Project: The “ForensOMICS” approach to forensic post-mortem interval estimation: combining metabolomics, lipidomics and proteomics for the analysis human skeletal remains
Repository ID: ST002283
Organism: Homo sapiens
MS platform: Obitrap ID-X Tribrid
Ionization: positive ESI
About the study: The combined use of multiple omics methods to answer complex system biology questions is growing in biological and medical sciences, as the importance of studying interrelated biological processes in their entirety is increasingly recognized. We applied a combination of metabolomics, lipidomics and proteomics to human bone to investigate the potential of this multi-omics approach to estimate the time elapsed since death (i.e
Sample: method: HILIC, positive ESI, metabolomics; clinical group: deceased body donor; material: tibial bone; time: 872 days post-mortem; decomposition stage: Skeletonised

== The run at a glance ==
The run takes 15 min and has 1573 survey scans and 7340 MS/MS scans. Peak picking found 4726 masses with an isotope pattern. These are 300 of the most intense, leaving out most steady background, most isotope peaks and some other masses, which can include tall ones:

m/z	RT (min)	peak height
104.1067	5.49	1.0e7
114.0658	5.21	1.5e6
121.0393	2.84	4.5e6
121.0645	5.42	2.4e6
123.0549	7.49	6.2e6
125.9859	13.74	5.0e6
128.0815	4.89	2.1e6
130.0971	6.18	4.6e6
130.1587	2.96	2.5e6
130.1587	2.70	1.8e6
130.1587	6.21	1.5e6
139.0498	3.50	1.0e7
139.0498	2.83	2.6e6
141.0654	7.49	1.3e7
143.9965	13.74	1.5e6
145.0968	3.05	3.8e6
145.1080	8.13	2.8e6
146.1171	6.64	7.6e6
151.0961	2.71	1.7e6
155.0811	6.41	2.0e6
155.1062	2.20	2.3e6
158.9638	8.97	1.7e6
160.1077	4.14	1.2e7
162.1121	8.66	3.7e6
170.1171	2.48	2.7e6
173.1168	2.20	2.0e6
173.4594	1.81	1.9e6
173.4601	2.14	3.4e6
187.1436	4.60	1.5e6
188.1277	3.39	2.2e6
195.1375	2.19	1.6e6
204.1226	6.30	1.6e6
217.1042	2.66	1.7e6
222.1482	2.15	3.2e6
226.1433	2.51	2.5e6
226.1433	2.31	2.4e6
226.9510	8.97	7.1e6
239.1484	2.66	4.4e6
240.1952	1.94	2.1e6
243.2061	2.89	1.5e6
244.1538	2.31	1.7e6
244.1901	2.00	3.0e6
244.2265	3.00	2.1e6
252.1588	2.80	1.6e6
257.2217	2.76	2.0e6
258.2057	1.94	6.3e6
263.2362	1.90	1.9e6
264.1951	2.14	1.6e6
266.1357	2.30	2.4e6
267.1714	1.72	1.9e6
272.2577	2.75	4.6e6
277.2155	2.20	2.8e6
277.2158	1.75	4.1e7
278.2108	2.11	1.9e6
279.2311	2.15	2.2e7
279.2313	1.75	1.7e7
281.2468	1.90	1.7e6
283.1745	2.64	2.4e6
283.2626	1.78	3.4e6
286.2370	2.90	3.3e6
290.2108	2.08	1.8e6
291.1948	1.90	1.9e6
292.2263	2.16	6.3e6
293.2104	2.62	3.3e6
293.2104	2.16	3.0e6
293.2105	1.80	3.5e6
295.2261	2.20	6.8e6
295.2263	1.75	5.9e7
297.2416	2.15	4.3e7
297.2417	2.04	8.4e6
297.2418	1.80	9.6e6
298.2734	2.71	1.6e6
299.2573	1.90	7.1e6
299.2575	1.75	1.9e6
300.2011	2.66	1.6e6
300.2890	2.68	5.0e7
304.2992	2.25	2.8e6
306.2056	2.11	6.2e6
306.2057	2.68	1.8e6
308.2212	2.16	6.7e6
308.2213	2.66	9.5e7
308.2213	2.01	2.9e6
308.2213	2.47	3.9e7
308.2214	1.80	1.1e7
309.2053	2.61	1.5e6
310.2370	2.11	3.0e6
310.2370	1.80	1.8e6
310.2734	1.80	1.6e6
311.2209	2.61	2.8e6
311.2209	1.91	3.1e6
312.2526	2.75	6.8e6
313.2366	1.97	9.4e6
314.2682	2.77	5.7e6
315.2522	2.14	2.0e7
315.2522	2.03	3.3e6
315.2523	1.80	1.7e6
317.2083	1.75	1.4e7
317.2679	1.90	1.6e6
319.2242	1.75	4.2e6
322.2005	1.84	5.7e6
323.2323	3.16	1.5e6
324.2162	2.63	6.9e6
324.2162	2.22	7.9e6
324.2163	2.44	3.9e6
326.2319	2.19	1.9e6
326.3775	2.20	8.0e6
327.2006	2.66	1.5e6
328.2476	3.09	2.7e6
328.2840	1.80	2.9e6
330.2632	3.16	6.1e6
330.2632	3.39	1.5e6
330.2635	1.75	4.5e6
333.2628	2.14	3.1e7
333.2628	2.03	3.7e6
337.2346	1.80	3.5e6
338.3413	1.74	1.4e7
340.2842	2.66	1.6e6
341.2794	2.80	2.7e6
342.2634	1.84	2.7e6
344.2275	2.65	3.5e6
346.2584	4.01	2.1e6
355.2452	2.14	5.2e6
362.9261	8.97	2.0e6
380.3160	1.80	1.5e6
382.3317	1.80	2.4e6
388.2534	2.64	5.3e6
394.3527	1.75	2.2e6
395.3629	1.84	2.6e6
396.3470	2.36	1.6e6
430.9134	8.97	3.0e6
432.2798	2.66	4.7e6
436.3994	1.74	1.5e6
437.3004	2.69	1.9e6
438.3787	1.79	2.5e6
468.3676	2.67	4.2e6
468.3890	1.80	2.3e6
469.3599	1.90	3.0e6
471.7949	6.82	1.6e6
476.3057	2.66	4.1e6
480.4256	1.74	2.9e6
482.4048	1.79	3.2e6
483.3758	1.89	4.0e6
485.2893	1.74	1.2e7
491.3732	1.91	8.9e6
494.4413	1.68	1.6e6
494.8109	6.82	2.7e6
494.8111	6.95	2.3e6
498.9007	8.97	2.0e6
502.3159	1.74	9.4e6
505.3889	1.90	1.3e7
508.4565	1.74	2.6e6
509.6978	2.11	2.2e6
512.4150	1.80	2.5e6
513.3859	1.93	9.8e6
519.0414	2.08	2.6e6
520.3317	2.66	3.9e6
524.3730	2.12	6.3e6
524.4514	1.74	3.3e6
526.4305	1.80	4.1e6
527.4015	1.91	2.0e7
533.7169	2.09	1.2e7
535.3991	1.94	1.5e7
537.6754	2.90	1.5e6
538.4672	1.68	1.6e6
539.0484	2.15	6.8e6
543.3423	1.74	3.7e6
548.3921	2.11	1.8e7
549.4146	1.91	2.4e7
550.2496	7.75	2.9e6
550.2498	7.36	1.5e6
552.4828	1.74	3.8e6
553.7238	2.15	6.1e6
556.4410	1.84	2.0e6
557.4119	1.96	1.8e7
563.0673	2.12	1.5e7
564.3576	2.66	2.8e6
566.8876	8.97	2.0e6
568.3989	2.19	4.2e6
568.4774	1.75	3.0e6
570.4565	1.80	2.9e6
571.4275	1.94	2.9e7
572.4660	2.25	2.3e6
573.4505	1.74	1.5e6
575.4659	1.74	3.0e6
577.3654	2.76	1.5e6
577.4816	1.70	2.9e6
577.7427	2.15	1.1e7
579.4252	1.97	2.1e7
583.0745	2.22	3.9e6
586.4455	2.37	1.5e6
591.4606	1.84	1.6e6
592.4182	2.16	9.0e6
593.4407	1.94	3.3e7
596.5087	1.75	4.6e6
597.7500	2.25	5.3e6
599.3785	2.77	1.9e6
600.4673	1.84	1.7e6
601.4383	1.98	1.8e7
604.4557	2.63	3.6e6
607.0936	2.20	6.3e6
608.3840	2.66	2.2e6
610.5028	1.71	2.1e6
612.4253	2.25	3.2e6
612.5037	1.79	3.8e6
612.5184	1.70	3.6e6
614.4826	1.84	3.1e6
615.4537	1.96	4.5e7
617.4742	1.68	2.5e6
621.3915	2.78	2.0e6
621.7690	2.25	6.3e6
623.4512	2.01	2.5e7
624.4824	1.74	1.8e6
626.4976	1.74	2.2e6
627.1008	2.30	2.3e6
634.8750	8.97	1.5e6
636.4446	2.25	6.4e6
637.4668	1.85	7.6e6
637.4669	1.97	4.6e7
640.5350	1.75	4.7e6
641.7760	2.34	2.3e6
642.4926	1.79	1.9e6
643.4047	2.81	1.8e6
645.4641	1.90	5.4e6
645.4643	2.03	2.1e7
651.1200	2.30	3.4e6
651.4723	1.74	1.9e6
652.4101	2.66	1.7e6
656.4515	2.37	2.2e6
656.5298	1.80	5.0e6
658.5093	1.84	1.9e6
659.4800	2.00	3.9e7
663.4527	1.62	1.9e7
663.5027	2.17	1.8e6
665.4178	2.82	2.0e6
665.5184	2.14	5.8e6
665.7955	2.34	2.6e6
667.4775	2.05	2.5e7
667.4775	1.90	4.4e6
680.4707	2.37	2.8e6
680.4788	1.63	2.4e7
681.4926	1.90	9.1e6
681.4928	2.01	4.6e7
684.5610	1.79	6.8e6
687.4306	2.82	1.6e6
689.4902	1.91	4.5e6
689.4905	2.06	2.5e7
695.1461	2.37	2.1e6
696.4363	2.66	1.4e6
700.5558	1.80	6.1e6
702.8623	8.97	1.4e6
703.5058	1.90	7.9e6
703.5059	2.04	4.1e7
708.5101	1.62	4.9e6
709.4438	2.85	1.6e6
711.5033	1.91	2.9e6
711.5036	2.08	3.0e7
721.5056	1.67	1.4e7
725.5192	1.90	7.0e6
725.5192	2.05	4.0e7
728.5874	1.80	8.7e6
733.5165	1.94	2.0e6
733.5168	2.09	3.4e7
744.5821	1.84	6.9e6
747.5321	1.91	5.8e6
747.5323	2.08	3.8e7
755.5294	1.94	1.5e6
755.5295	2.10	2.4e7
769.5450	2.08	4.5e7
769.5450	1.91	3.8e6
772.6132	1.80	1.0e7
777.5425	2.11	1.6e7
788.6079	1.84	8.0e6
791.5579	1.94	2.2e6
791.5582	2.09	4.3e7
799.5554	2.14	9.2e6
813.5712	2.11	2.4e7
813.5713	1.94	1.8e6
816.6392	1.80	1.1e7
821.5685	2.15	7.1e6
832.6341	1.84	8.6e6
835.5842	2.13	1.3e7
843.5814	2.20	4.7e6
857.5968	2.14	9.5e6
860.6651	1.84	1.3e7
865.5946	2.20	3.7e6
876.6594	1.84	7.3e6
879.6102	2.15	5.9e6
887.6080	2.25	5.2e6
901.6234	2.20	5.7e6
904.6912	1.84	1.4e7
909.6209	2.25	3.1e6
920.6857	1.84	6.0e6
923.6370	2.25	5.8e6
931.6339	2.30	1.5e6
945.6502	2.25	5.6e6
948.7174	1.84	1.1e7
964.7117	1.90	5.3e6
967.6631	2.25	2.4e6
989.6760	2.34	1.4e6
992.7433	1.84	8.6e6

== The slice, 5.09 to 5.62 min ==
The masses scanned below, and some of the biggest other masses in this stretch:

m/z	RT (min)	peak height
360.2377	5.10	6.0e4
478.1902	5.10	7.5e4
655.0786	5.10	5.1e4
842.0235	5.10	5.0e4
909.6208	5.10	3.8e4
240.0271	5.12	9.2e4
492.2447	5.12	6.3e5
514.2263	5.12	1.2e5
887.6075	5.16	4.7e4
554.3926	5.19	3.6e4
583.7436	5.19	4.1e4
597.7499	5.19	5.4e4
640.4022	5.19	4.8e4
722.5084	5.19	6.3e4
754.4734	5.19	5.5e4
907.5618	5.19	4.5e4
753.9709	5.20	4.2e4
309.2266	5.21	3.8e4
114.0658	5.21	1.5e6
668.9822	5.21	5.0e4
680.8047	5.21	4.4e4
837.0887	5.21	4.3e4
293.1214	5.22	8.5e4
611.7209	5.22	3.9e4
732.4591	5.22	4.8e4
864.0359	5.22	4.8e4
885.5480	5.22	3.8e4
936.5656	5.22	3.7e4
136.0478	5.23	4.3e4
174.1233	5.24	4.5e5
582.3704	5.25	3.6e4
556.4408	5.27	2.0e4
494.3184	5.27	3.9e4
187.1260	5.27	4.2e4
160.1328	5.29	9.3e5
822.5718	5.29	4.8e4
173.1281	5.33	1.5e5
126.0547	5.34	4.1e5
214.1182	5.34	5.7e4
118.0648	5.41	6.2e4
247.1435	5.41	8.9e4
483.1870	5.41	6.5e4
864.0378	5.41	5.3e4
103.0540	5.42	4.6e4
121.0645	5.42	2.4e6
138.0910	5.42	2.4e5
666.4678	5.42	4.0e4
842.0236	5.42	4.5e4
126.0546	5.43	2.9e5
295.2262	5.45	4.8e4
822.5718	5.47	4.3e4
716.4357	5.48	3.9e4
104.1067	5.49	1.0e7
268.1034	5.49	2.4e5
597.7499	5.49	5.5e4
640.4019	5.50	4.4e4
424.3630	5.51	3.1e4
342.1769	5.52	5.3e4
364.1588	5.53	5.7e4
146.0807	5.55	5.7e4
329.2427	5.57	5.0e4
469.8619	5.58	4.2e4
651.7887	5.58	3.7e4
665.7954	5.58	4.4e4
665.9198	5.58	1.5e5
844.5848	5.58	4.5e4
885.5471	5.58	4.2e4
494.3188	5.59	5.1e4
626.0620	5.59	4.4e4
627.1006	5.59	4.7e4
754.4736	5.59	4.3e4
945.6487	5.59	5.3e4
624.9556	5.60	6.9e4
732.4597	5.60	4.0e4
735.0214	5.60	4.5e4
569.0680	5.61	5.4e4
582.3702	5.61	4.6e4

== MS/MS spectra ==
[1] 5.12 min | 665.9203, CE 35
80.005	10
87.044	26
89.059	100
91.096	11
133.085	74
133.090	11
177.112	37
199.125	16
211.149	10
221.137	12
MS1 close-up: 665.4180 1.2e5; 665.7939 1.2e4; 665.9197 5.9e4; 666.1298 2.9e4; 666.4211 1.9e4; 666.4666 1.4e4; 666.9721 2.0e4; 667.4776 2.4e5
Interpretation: No annotation. The spectrum may be mixed.

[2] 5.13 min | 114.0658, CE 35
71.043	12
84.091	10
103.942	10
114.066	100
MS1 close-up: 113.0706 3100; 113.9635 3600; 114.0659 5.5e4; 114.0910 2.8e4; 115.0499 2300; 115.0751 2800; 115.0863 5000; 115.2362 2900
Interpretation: Best ion formula, uncertain: C4H8N3O+.

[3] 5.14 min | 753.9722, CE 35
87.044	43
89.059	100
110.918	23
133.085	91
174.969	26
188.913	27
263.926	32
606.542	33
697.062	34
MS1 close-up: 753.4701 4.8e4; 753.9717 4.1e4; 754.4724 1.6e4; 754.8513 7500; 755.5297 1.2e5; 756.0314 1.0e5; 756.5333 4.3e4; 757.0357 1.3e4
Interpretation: No confident match or formula. The spectrum may be mixed.

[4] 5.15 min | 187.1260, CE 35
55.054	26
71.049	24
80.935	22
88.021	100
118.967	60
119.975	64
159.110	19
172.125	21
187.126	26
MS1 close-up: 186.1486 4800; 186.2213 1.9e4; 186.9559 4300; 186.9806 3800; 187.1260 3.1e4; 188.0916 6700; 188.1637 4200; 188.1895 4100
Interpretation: The ion is C9H19N2S+. A better scan would help confirm this. Much of the strong signal is not assigned to this ion.

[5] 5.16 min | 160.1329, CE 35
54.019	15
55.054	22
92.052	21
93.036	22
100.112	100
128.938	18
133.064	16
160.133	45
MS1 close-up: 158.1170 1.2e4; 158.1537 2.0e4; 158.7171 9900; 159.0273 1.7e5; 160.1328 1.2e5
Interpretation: The ion is C8H18NO2+. (p = 0.94). Likely class: Carboxylic acids and derivatives. A better scan would help confirm this.
Peak formulas, by exact mass: 55.054 C4H7+; 100.112 C6H14N+ (C2H4O2 lost); 160.133 precursor

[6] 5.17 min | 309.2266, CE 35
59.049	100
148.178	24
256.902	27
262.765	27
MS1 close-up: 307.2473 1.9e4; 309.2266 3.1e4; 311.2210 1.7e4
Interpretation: Tentatively PPG (5), CC(O)COC(C)COC(C)COC(C)COC(C)CO (C15H32O6, [M+H]+). (p = 0.51).
Peak formulas, by exact mass: 59.049 C3H7O+
Ranked candidates for C15H32O6 [M+H]+: PPG (5), CC(O)COC(C)COC(C)COC(C)COC(C)CO 51%; other 49%

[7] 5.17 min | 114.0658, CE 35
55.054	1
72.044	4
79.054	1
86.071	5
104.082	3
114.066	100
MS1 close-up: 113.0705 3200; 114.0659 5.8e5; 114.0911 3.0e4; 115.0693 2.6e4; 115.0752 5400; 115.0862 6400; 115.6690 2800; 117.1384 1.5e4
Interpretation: Likely formula C4H7N3O ([M+H]+, ion C4H8N3O+). (p = 0.85).
Peak formulas, by exact mass: 72.044 C3H6NO+ (CH2N2 lost); 86.071 C3H8N3+ (CO lost); 114.066 precursor
Ranked candidates for C4H7N3O [M+H]+: Creatinine, Cn1cc(O)nc1N 33%; other 67%

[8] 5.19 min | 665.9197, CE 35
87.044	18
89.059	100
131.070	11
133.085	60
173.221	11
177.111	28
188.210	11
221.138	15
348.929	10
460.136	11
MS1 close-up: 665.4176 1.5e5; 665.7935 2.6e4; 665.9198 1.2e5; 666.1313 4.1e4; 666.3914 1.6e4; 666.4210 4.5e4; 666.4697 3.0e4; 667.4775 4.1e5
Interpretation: No annotation. The spectrum may be mixed.

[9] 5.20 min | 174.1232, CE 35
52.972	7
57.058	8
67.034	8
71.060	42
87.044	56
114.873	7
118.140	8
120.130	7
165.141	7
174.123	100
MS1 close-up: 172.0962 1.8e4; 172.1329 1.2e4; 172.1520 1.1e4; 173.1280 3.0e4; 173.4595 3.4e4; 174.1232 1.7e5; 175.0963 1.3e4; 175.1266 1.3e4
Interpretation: Best ion formula, uncertain: C7H16N3O2+. (p = 0.83).
Peak formulas, by exact mass: 71.060 C3H7N2+; 87.044 C4H7O2+ (C3H9N3 lost); 174.123 precursor
Ranked candidates for C7H15N3O2 [M+H]+: methyl 3-[[amino(ethylamino)methylidene]amino]propanoate, CCNC(N)=NCCC(=O)OC 12%; 3-[2-(1,4-dioxan-2-yl)hydrazinyl]prop-1-en-2-amine, C=C(N)CNNC1COCCO1 5%; 4-[[amino(dimethylamino)methylidene]amino]butanoic acid, CN(C)C(N)=NCCCC(=O)O 3%; other 80%

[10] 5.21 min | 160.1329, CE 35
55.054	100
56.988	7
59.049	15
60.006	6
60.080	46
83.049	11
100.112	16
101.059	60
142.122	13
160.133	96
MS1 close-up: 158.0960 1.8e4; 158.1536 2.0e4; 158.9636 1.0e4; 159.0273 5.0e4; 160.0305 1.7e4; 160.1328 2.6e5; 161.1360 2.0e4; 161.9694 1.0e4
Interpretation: The ion is C8H18NO2+. (p = 1.00).
Peak formulas, by exact mass: 55.054 C4H7+; 59.049 C3H7O+; 60.080 C3H10N+; 83.049 C5H7O+; 100.112 C6H14N+ (C2H4O2 lost); 101.059 C5H9O2+ (C3H9N lost); 142.122 C8H16NO+ (H2O lost); 160.133 precursor

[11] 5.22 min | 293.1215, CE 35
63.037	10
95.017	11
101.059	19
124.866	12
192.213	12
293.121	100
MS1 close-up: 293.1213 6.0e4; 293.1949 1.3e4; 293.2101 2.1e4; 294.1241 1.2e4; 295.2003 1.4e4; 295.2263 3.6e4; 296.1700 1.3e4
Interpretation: Best ion formula, uncertain: C11H18N4NaO4+. A better scan would help confirm this.

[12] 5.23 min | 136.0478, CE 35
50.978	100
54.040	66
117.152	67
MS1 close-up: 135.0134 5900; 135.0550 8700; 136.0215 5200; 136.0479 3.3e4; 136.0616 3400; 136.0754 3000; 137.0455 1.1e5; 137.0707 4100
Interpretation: Elutes with scan 7, and the two masses fit one molecule, C4H7N3O, as [M+H]+ there and [M+Na]+ here. So this ion is probably C4H7N3NaO+.

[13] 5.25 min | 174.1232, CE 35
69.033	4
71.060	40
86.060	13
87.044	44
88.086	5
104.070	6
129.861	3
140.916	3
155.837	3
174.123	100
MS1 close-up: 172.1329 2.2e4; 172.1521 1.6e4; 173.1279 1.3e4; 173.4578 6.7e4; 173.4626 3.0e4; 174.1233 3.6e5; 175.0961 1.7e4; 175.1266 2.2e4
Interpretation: Likely formula C7H15N3O2 ([M+H]+, ion C7H16N3O2+). (p = 0.91).
Peak formulas, by exact mass: 69.033 C4H5O+; 71.060 C3H7N2+; 86.060 C4H8NO+ (C3H8N2O lost); 87.044 C4H7O2+ (C3H9N3 lost); 88.086 C3H10N3+ (C4H6O2 lost); 104.070 C4H10NO2+ (C3H6N2 lost); 174.123 precursor
Ranked candidates for C7H15N3O2 [M+H]+: 4-[[amino(dimethylamino)methylidene]amino]butanoic acid, CN(C)C(N)=NCCCC(=O)O 13%; other 87%

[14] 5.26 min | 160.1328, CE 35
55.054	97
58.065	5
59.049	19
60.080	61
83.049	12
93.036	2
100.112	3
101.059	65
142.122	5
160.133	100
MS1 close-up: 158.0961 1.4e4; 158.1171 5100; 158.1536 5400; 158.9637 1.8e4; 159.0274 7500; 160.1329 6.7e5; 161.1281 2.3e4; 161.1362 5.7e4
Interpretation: The ion is C8H18NO2+. (p = 1.00).
Peak formulas, by exact mass: 55.054 C4H7+; 58.065 C3H8N+; 59.049 C3H7O+; 60.080 C3H10N+; 83.049 C5H7O+; 101.059 C5H9O2+ (C3H9N lost); 142.122 C8H16NO+ (H2O lost); 160.133 precursor

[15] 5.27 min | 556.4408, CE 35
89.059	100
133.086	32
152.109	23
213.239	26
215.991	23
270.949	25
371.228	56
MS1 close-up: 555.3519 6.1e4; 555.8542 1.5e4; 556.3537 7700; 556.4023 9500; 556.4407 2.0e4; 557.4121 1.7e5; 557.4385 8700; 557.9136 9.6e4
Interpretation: [M+NH4]+ of C28H58O9; a weak lead is Octaethylene glycol monododecyl ether, CCCCCCCCCCCCOCCOCCOCCOCCOCCOCCOCCOCCO or something close to it. The spectrum may be mixed.

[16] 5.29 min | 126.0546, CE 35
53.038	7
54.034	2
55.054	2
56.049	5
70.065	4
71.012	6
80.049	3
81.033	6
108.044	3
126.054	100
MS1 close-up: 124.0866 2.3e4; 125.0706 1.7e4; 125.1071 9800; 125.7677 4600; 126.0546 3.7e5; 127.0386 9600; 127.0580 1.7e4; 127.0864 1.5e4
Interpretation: Likely formula C6H7NO2 ([M+H]+, ion C6H8NO2+). (p = 0.99).
Peak formulas, by exact mass: 53.038 C4H5+ (C2H3NO2 lost); 54.034 C3H4N+ (C3H4O2 lost); 55.054 C4H7+ (C2HNO2 lost); 56.049 C3H6N+ (C3H2O2 lost); 70.065 C4H8N+ (C2O2 lost); 71.012 C3H3O2+ (C3H5N lost); 80.049 C5H6N+ (CH2O2 lost); 81.033 C5H5O+ (CH3NO lost); 108.044 C6H6NO+ (H2O lost); 126.054 precursor
Ranked candidates for C6H7NO2 [M+H]+: 2-methyl-4H-1,4-oxazepin-5-one, CC1=CNC(=O)C=CO1 6%; Cc1occc(=O)c1N (in silico) 4%; Cc1c(N)occc1=O (in silico) 3%; other 87%

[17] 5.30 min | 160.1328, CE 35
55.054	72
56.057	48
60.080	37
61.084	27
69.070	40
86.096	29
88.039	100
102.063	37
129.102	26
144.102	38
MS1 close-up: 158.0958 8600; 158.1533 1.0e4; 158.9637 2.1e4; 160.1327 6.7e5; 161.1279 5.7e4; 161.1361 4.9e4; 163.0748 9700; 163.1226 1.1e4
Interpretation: The ion is C8H18NO2+. (p = 0.97).
Peak formulas, by exact mass: 55.054 C4H7+; 60.080 C3H10N+; 69.070 C5H9+ (C3H9NO2 lost); 86.096 C5H12N+ (C3H6O2 lost); 88.039 C3H6NO2+ (C5H12 lost); 144.102 C7H14NO2+ (CH4 lost)

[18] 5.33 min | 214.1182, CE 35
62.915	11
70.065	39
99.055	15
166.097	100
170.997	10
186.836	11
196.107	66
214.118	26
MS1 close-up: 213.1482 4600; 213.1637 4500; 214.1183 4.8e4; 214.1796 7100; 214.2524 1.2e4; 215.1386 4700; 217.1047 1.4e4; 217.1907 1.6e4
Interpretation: Likely formula C9H15N3O3 ([M+H]+, ion C9H16N3O3+). (p = 0.73).
Peak formulas, by exact mass: 70.065 C4H8N+; 99.055 C4H7N2O+; 166.097 C8H12N3O+ (CH4O2 lost); 196.107 C9H14N3O2+ (H2O lost); 214.118 precursor

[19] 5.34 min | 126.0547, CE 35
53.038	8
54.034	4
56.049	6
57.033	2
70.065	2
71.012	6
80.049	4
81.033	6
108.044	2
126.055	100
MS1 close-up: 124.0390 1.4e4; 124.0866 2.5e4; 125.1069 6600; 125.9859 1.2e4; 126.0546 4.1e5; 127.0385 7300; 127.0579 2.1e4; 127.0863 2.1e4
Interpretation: Likely formula C6H7NO2 ([M+H]+, ion C6H8NO2+). (p = 0.99).
Peak formulas, by exact mass: 53.038 C4H5+ (C2H3NO2 lost); 54.034 C3H4N+ (C3H4O2 lost); 56.049 C3H6N+ (C3H2O2 lost); 57.033 C3H5O+ (C3H3NO lost); 70.065 C4H8N+ (C2O2 lost); 71.012 C3H3O2+ (C3H5N lost); 80.049 C5H6N+ (CH2O2 lost); 81.033 C5H5O+ (CH3NO lost); 108.044 C6H6NO+ (H2O lost); 126.055 precursor
Ranked candidates for C6H7NO2 [M+H]+: 2-methyl-4H-1,4-oxazepin-5-one, CC1=CNC(=O)C=CO1 6%; Cc1occc(=O)c1N (in silico) 4%; Cc1c(N)occc1=O (in silico) 3%; other 87%

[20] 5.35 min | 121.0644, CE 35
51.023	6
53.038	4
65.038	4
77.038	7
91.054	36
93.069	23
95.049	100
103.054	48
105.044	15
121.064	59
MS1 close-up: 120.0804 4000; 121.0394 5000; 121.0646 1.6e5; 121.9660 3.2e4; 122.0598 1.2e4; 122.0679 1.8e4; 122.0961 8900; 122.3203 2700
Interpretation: The ion is C8H9O+. (p = 1.00).
Peak formulas, by exact mass: 51.023 C4H3+ (C4H6O lost); 53.038 C4H5+ (C4H4O lost); 77.038 C6H5+ (C2H4O lost); 91.054 C7H7+ (CH2O lost); 93.069 C7H9+ (CO lost); 95.049 C6H7O+ (C2H2 lost); 103.054 C8H7+ (H2O lost); 121.064 precursor

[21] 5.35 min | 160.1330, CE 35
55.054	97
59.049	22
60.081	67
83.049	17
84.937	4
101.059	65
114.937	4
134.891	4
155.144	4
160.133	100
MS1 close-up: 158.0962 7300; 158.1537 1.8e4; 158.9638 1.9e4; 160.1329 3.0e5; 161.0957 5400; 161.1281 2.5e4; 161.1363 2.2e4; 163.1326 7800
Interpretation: The ion is C8H18NO2+. (p = 1.00).
Peak formulas, by exact mass: 55.054 C4H7+; 59.049 C3H7O+; 60.081 C3H10N+; 83.049 C5H7O+; 101.059 C5H9O2+ (C3H9N lost); 160.133 precursor

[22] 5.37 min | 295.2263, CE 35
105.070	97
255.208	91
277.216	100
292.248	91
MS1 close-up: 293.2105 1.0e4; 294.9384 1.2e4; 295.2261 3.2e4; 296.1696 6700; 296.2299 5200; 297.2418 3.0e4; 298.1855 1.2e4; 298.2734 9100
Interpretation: The ion is C18H31O3+. (p = 0.93).
Peak formulas, by exact mass: 105.070 C8H9+; 277.216 C18H29O2+ (H2O lost)

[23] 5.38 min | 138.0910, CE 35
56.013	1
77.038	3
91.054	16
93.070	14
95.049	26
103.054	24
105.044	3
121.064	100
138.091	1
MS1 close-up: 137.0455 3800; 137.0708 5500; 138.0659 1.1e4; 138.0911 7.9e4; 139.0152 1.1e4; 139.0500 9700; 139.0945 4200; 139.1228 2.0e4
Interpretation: Appears at about the same time as scan 20, and together they fit one molecule, C8H8O, as [M+H]+ there and [M+NH4]+ here. The ion is then C8H12NO+.
Peak formulas, by exact mass: 91.054 C7H7+ (CH5NO lost); 93.070 C7H9+ (CH3NO lost); 95.049 C6H7O+ (C2H5N lost); 103.054 C8H7+ (H2O + NH3 lost); 121.064 C8H9O+ (NH3 lost); 138.091 precursor

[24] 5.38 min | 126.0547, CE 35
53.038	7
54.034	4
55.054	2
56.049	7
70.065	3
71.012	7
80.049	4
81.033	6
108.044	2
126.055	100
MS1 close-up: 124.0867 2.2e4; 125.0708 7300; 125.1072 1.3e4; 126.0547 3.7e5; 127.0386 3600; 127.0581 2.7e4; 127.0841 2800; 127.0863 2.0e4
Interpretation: Likely formula C6H7NO2 ([M+H]+, ion C6H8NO2+). (p = 0.98).
Peak formulas, by exact mass: 53.038 C4H5+ (C2H3NO2 lost); 54.034 C3H4N+ (C3H4O2 lost); 55.054 C4H7+ (C2HNO2 lost); 56.049 C3H6N+ (C3H2O2 lost); 70.065 C4H8N+ (C2O2 lost); 71.012 C3H3O2+ (C3H5N lost); 80.049 C5H6N+ (CH2O2 lost); 81.033 C5H5O+ (CH3NO lost); 108.044 C6H6NO+ (H2O lost); 126.055 precursor
Ranked candidates for C6H7NO2 [M+H]+: 2-methyl-4H-1,4-oxazepin-5-one, CC1=CNC(=O)C=CO1 6%; Cc1occc(=O)c1N (in silico) 4%; Cc1c(N)occc1=O (in silico) 3%; other 87%

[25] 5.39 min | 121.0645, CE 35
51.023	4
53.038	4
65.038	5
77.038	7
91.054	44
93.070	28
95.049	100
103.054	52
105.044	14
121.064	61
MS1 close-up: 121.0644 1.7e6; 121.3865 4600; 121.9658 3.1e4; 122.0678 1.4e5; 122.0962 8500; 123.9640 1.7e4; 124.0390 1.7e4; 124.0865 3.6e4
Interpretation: The ion is C8H9O+. (p = 1.00).
Peak formulas, by exact mass: 53.038 C4H5+ (C4H4O lost); 65.038 C5H5+ (C3H4O lost); 77.038 C6H5+ (C2H4O lost); 91.054 C7H7+ (CH2O lost); 93.070 C7H9+ (CO lost); 95.049 C6H7O+ (C2H2 lost); 103.054 C8H7+ (H2O lost); 121.064 precursor

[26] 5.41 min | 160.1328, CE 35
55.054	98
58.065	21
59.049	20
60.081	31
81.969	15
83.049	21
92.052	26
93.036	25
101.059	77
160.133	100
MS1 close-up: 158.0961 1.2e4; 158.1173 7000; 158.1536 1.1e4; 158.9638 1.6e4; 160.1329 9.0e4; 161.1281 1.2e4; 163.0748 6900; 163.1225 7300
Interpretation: [M]+ of C8H18NO2. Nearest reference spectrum 5-Aminovaleric acid betaine, C[N+](C)(C)CCCCC(=O)O; the fit is partial, so an isomer is as likely. (Lipids and lipid-like molecules > Fatty Acyls).
Peak formulas, by exact mass: 55.054 C4H7+; 58.065 C3H8N+; 59.049 C3H7O+; 60.081 C3H10N+; 83.049 C5H7O+; 101.059 C5H9O2+ (C3H9N lost); 160.133 precursor

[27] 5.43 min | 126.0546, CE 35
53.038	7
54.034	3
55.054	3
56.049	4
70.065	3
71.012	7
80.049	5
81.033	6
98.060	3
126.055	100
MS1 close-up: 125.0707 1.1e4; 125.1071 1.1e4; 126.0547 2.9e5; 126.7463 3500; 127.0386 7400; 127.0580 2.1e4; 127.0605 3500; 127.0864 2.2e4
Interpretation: Likely formula C6H7NO2 ([M+H]+, ion C6H8NO2+). (p = 0.99).
Peak formulas, by exact mass: 53.038 C4H5+ (C2H3NO2 lost); 54.034 C3H4N+ (C3H4O2 lost); 55.054 C4H7+ (C2HNO2 lost); 56.049 C3H6N+ (C3H2O2 lost); 70.065 C4H8N+ (C2O2 lost); 71.012 C3H3O2+ (C3H5N lost); 80.049 C5H6N+ (CH2O2 lost); 81.033 C5H5O+ (CH3NO lost); 98.060 C5H8NO+ (CO lost); 126.055 precursor
Ranked candidates for C6H7NO2 [M+H]+: 2-methyl-4H-1,4-oxazepin-5-one, CC1=CNC(=O)C=CO1 6%; Cc1occc(=O)c1N (in silico) 4%; Cc1c(N)occc1=O (in silico) 3%; other 87%

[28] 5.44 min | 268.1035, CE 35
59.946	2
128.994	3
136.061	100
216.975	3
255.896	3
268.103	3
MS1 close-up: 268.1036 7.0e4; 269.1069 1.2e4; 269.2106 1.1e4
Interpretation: The ion is C10H14N5O4+. (p = 0.93).
Peak formulas, by exact mass: 136.061 C5H6N5+; 268.103 precursor
Ranked candidates for C10H13N5O4 [M+H]+: 2-(hydroxymethyl)-5-(2-imino-1H-purin-9-yl)oxolane-3,4-diol, N=c1nc2c(c[nH]1)ncn2C1OC(CO)C(O)C1O 14%; Adenosine, Nc1ncnc2c1ncn2C1OC(CO)C(O)C1O 9%; Nc1nncc2c1ncn2C1OC(CO)C(O)C1O 5%; 2-(6-aminopurin-9-yl)-5-methoxyoxolane-3,4-diol, COC1OC(n2cnc3c(N)ncnc32)C(O)C1O 4%; 2-(hydroxymethyl)-5-(6-imino-7H-purin-1-yl)oxolane-3,4-diol, N=c1c2[nH]cnc2ncn1C1OC(CO)C(O)C1O 3%; other 65%

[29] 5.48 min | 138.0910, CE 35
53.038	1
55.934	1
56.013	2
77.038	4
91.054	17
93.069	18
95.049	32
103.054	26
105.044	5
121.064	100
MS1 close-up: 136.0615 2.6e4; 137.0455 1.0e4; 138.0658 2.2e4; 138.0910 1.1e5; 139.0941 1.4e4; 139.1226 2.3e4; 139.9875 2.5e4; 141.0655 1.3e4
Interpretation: Comes out with scan 20, and together they fit one molecule, C8H8O, as [M+H]+ there and [M+NH4]+ here. That would make the ion C8H12NO+.
Peak formulas, by exact mass: 77.038 C6H5+ (C2H7NO lost); 91.054 C7H7+ (CH5NO lost); 93.069 C7H9+ (CH3NO lost); 95.049 C6H7O+ (C2H5N lost); 103.054 C8H7+ (H2O + NH3 lost); 121.064 C8H9O+ (NH3 lost)

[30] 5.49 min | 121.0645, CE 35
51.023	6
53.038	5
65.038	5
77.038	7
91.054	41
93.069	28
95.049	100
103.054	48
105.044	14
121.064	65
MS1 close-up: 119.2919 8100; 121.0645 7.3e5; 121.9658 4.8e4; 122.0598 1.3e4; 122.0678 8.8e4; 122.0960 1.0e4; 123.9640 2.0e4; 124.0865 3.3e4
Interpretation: The ion is C8H9O+. (p = 1.00).
Peak formulas, by exact mass: 51.023 C4H3+ (C4H6O lost); 53.038 C4H5+ (C4H4O lost); 65.038 C5H5+ (C3H4O lost); 77.038 C6H5+ (C2H4O lost); 91.054 C7H7+ (CH2O lost); 93.069 C7H9+ (CO lost); 95.049 C6H7O+ (C2H2 lost); 103.054 C8H7+ (H2O lost); 121.064 precursor

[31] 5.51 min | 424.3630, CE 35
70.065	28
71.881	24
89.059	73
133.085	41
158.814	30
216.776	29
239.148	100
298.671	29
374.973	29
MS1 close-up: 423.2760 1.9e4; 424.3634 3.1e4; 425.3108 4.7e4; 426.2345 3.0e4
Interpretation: Best ion formula, uncertain: C22H50NO6+. (p = 0.63).
Peak formulas, by exact mass: 239.148 C10H23O6+

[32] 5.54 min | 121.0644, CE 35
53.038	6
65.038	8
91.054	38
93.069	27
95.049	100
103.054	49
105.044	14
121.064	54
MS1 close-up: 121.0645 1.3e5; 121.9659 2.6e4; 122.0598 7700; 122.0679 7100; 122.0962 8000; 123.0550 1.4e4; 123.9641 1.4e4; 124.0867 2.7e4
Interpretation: The ion is C8H9O+. (p = 1.00).
Peak formulas, by exact mass: 53.038 C4H5+ (C4H4O lost); 65.038 C5H5+ (C3H4O lost); 91.054 C7H7+ (CH2O lost); 93.069 C7H9+ (CO lost); 95.049 C6H7O+ (C2H2 lost); 103.054 C8H7+ (H2O lost); 121.064 precursor

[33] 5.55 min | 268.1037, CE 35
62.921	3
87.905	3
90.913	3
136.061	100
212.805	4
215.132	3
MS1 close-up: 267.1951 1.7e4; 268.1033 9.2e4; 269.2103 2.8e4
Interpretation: The ion is C10H14N5O4+. (p = 0.90).
Peak formulas, by exact mass: 136.061 C5H6N5+
Ranked candidates for C10H13N5O4 [M+H]+: 2-(hydroxymethyl)-5-(2-imino-1H-purin-9-yl)oxolane-3,4-diol, N=c1nc2c(c[nH]1)ncn2C1OC(CO)C(O)C1O 18%; Adenosine, Nc1ncnc2c1ncn2C1OC(CO)C(O)C1O 8%; 2-(6-aminopurin-9-yl)oxane-3,4,5-triol, Nc1ncnc2c1ncn2C1OCC(O)C(O)C1O 4%; other 70%

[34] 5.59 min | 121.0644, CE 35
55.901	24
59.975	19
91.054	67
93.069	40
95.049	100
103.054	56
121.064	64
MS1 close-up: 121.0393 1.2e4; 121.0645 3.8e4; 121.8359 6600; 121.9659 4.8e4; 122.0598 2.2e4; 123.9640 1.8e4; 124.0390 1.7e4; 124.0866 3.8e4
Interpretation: The ion is C8H9O+. (p = 1.00).
Peak formulas, by exact mass: 91.054 C7H7+ (CH2O lost); 93.069 C7H9+ (CO lost); 95.049 C6H7O+ (C2H2 lost); 103.054 C8H7+ (H2O lost); 121.064 precursor

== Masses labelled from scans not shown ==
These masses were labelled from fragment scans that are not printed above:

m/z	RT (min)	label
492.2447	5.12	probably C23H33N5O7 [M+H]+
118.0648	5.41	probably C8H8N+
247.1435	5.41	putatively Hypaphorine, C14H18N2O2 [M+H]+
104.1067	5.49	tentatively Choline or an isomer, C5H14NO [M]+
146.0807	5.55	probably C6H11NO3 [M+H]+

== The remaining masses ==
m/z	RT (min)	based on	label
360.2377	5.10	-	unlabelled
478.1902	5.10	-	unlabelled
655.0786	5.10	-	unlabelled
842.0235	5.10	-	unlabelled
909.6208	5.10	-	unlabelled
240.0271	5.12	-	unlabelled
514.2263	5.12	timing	probably [M+Na]+ of the molecule that gives 492.2447 (C23H33N5O7)
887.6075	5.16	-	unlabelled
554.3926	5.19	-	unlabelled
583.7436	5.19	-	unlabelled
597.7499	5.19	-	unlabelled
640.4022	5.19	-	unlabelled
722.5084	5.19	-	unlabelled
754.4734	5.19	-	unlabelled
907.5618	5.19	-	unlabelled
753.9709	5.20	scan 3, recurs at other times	unlabelled (perhaps background, or a peak's tail)
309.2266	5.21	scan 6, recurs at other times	tentatively PPG (5), C15H32O6 [M+H]+, usually a lab contaminant (perhaps background, or a peak's tail)
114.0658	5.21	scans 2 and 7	probably C4H7N3O [M+H]+
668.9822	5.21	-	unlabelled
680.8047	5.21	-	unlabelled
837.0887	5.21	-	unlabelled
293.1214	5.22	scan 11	tentatively C11H18N4NaO4+
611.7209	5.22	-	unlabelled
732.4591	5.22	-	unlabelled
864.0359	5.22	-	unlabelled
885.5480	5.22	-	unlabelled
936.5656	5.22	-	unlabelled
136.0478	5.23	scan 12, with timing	probably [M+Na]+ of the molecule that gives 114.0658 (C4H7N3O)
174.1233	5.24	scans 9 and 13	probably C7H15N3O2 [M+H]+
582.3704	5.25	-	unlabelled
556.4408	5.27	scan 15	tentatively Octaethylene glycol monododecyl ether or an isomer, C28H58O9 [M+NH4]+ (the spectrum may be mixed), usually a lab contaminant
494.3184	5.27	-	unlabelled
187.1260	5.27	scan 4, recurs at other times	probably C9H19N2S+ (the spectrum may be mixed) (perhaps background, or a peak's tail)
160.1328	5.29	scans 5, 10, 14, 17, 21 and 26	tentatively 5-Aminovaleric acid betaine or an isomer, C8H18NO2 [M]+
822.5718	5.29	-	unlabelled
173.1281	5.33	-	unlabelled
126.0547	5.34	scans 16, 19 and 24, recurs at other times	probably C6H7NO2 [M+H]+ (perhaps background, or a peak's tail)
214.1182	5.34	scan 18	probably C9H15N3O3 [M+H]+
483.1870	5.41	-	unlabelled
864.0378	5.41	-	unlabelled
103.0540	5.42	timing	probably [M+H-H2O]+ of the molecule that gives 121.0645 (C8H8O)
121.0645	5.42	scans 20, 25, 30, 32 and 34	C8H9O+, which with 138.0910 and 103.0540 fits [M+H]+ of C8H8O
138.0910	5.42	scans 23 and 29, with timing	probably [M+NH4]+ of the molecule that gives 121.0645 (C8H8O)
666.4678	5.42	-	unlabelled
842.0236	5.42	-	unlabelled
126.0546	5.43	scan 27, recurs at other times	probably C6H7NO2 [M+H]+ (perhaps background, or a peak's tail)
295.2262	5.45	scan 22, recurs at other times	C18H31O3+ (perhaps background, or a peak's tail)
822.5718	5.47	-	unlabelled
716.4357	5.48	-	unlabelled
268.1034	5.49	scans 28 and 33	C10H14N5O4+
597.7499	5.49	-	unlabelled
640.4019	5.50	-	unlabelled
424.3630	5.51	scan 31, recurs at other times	tentatively C22H50NO6+ (perhaps background, or a peak's tail)
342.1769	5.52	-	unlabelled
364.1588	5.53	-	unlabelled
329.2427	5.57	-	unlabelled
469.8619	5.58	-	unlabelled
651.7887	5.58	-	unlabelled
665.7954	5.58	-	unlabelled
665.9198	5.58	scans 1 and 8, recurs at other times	unlabelled (perhaps background, or a peak's tail)
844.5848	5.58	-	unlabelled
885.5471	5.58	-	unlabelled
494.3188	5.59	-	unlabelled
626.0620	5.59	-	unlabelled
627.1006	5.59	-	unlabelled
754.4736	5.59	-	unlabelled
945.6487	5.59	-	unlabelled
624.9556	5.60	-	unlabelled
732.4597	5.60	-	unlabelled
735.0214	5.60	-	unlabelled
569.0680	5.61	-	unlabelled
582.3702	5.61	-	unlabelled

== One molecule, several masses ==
- At 5.12 min, 2 masses probably come from one molecule, C23H33N5O7: 492.2447 [M+H]+ and 514.2263 [M+Na]+.
- At 5.21 min, 2 masses probably come from one molecule, C4H7N3O: 114.0658 [M+H]+ and 136.0478 [M+Na]+.
- At 5.42 min, 3 masses probably come from one molecule, C8H8O: 121.0645 [M+H]+, 138.0910 [M+NH4]+ and 103.0540 [M+H-H2O]+.